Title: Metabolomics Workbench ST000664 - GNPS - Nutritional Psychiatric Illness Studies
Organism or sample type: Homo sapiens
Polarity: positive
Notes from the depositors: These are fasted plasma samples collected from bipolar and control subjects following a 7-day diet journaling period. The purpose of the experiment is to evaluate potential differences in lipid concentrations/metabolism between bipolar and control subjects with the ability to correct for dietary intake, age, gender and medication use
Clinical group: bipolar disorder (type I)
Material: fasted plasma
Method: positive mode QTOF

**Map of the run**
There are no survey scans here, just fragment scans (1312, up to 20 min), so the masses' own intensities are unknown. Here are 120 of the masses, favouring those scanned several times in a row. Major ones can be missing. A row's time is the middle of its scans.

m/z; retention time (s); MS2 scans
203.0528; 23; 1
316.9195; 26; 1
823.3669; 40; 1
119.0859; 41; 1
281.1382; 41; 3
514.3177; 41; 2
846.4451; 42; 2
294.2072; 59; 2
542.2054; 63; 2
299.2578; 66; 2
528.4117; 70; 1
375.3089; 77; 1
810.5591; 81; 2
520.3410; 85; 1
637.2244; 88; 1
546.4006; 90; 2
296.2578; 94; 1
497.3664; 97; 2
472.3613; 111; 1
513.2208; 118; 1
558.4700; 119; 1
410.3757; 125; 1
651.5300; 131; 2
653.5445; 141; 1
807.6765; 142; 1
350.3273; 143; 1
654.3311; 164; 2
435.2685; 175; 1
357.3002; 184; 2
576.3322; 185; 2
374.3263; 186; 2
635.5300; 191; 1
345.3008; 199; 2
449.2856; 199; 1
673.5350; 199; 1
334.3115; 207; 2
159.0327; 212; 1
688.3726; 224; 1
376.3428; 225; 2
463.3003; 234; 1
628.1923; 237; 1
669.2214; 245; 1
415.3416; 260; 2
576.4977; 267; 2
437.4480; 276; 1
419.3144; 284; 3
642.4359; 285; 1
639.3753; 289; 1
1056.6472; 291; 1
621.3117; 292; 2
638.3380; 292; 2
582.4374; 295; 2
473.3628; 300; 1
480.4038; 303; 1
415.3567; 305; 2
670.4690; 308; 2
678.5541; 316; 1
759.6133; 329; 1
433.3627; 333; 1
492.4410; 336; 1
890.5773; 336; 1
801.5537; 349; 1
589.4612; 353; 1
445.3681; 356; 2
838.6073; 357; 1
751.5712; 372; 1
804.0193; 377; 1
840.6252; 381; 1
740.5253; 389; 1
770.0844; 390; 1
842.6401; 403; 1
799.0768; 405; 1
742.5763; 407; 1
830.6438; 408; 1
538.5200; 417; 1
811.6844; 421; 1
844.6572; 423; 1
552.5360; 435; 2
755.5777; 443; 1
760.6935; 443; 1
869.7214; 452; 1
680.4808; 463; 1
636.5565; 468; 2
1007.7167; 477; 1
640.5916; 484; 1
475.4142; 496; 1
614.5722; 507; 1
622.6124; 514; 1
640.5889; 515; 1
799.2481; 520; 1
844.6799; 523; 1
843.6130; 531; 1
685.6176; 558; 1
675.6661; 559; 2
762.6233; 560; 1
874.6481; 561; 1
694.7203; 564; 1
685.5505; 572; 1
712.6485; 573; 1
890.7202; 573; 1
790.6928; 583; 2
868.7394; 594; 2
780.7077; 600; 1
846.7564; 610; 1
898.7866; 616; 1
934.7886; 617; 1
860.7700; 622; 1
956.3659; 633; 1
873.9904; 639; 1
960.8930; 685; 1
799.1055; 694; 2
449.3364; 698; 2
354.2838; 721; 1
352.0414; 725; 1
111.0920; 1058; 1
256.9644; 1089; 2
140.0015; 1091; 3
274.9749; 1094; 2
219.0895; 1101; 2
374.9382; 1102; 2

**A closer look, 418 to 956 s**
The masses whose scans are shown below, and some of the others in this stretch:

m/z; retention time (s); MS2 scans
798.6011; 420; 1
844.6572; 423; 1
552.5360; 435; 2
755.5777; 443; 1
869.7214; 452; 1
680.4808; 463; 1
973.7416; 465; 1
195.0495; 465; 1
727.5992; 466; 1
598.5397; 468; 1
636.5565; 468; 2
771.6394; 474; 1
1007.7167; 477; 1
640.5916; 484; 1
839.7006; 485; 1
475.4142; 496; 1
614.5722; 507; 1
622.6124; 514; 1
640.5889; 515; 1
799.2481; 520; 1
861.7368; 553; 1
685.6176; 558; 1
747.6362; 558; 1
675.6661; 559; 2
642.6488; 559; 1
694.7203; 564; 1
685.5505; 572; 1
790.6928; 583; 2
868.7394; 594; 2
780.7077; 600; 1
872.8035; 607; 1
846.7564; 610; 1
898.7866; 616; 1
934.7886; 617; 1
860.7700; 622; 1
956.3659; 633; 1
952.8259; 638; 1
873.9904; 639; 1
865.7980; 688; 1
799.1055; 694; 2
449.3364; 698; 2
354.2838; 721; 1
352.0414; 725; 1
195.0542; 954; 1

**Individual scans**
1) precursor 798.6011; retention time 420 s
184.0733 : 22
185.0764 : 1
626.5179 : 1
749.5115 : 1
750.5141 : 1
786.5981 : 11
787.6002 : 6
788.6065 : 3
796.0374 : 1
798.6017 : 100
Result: Ion formula C45H85NO8P+; adduct and structure open. Class: Glycerophospholipids.
Peak assignments: 184.0733 = C5H15NO4P+; 798.6017 = C45H85NO8P+ (precursor)

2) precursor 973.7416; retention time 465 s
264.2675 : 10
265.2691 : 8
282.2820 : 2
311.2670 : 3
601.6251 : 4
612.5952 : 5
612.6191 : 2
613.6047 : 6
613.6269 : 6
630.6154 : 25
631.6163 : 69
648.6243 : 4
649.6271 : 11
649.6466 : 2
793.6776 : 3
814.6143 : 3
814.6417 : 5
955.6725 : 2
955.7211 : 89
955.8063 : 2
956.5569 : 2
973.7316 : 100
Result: Tentative composition C54H102NO13+. The selected precursor is its M+1 isotope peak.

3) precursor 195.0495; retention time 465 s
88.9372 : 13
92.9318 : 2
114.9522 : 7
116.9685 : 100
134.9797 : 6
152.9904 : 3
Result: Likely inorganic or metal-containing ion.

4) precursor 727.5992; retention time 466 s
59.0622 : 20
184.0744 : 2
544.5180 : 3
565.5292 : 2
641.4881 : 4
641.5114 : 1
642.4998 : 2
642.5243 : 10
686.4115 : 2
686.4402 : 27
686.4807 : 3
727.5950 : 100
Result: Tentative composition C45H79N2O5+. Another ion of the same compound would help confirm this.

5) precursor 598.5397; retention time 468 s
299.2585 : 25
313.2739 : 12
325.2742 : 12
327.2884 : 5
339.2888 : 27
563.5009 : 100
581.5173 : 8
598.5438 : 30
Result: diacylglycerol; DG 33:1; C36H68O5; [M+NH4]+.
Peak assignments: 299.2585 = C18H35O3+; 313.2739 = C19H37O3+; 325.2742 = C20H37O3+; 327.2884 = C20H39O3+; 339.2888 = C21H39O3+; 563.5009 = C36H67O4+; 581.5173 = C36H69O5+; 598.5438 = C36H72NO5+ (precursor)

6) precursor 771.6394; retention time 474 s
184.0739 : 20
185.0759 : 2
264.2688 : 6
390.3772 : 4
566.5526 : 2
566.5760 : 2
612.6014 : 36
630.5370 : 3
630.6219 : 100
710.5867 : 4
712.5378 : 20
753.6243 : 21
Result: Ion formula C44H88N2O6P+; adduct and structure open. Class: Organic phosphoric acids and derivatives.
Peak assignments: 184.0739 = C5H15NO4P+; 264.2688 = C18H34N+; 630.6219 = C42H80NO2+; 710.5867 = C42H81NO5P+; 753.6243 = C44H86N2O5P+

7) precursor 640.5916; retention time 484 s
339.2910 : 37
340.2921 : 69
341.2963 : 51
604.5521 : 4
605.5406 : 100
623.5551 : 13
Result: Ion formula C39H78NO5+; adduct and structure open.

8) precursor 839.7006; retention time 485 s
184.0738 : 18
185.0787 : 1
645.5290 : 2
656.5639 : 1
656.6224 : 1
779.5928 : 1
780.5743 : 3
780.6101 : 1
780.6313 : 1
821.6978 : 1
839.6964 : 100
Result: Ion C49H96N2O6P+, likely [M+H]+ of C49H95N2O6P; structure open.
Peak assignments: 184.0738 = C5H15NO4P+; 839.6964 = C49H96N2O6P+ (precursor)

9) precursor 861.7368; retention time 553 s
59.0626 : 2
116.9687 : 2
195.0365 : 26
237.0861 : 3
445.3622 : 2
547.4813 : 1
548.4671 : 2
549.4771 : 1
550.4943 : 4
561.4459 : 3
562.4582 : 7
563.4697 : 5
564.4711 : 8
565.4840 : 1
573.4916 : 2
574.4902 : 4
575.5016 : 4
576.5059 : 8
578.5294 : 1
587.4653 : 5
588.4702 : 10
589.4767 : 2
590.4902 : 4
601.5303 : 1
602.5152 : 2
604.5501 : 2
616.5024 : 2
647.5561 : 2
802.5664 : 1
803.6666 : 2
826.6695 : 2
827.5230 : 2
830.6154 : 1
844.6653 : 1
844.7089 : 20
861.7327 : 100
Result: Tentative composition C53H98NO7+. The selected precursor is its M+1 isotope peak.

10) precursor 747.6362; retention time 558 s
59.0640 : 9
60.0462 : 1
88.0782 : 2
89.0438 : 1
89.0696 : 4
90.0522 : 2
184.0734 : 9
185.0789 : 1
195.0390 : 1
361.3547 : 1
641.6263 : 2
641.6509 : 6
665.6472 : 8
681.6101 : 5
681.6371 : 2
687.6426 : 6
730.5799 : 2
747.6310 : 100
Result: sphingomyelin; SM 37:0;O2; C42H87N2O6P; [M+H]+.
Peak assignments: 184.0734 = C5H15NO4P+; 681.6101 = C41H82N2O3P+; 747.6310 = C42H88N2O6P+ (precursor)

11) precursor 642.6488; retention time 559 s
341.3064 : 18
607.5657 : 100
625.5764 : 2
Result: Likely inorganic or metal-containing ion.

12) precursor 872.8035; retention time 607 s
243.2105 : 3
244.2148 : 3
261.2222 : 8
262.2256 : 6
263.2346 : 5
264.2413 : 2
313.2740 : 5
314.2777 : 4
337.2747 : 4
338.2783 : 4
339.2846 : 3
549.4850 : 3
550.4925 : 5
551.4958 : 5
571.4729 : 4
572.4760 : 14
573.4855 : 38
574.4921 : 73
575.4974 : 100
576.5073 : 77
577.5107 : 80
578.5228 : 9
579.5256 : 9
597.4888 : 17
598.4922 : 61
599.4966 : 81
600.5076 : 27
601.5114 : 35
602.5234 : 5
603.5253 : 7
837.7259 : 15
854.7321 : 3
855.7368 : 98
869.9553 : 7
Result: Tentative composition C56H106NO5+. Another ion of the same compound would help confirm this.

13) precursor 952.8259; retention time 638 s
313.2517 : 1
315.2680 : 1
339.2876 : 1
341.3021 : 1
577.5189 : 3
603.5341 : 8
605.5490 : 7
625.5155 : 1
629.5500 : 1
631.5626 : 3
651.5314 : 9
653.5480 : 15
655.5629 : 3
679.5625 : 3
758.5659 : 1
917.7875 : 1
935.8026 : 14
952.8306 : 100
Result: Ion C61H110NO6+, likely [M+NH4]+ of C61H106O6; structure open. Class: Glycerolipids.
Peak assignments: 313.2517 = C22H33O+; 315.2680 = C22H35O+; 577.5189 = C37H69O4+; 603.5341 = C39H71O4+; 605.5490 = C39H73O4+; 629.5500 = C41H73O4+; 653.5480 = C43H73O4+; 935.8026 = C61H107O6+; 952.8306 = C61H110NO6+ (precursor)

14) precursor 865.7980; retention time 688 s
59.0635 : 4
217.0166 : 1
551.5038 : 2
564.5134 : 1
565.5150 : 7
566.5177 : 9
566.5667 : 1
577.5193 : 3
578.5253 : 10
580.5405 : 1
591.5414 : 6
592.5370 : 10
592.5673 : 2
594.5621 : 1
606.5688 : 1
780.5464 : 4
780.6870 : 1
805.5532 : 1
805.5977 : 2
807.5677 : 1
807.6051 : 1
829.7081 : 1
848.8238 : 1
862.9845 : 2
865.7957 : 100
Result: Ion formula C53H105N2O6+; adduct and structure open. Another ion of the same compound would help confirm this.

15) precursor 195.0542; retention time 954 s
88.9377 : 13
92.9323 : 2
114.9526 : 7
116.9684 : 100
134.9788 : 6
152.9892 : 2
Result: Likely inorganic or metal-containing ion.

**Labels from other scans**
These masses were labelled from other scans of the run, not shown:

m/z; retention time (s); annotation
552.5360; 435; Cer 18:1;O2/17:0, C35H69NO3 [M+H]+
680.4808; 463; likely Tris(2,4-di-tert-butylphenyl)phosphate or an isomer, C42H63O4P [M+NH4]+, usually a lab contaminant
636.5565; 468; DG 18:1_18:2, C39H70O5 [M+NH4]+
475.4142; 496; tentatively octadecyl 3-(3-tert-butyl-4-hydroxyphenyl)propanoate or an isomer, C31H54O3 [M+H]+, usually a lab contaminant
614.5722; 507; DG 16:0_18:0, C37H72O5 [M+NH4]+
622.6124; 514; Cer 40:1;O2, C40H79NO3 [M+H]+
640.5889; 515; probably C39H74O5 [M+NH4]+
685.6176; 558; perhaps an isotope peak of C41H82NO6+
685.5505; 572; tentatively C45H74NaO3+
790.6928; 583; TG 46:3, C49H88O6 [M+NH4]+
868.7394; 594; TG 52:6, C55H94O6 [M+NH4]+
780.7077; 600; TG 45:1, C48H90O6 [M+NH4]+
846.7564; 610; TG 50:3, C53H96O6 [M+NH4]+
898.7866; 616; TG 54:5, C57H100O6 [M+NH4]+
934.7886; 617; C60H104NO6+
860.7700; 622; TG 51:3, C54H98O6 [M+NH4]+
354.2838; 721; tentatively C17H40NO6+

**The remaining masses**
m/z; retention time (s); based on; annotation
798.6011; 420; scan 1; C45H85NO8P+
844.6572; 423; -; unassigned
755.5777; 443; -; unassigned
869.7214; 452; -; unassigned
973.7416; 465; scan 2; perhaps an isotope peak of C54H102NO13+
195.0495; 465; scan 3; probably an inorganic or metal-containing ion
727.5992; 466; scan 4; tentatively C45H79N2O5+
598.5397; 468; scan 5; DG 33:1, C36H68O5 [M+NH4]+
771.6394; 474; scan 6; C44H88N2O6P+
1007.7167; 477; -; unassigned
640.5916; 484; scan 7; probably C39H78NO5+
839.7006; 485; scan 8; probably C49H95N2O6P [M+H]+
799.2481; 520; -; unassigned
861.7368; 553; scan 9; perhaps an isotope peak of C53H98NO7+
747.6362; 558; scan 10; SM 37:0;O2, C42H87N2O6P [M+H]+
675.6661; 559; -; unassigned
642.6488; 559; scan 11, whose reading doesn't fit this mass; unassigned
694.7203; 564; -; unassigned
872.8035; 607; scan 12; tentatively C56H106NO5+
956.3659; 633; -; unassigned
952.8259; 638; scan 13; probably C61H106O6 [M+NH4]+
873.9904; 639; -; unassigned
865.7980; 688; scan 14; probably C53H105N2O6+
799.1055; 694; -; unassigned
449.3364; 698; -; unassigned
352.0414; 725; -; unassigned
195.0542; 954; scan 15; probably an inorganic or metal-containing ion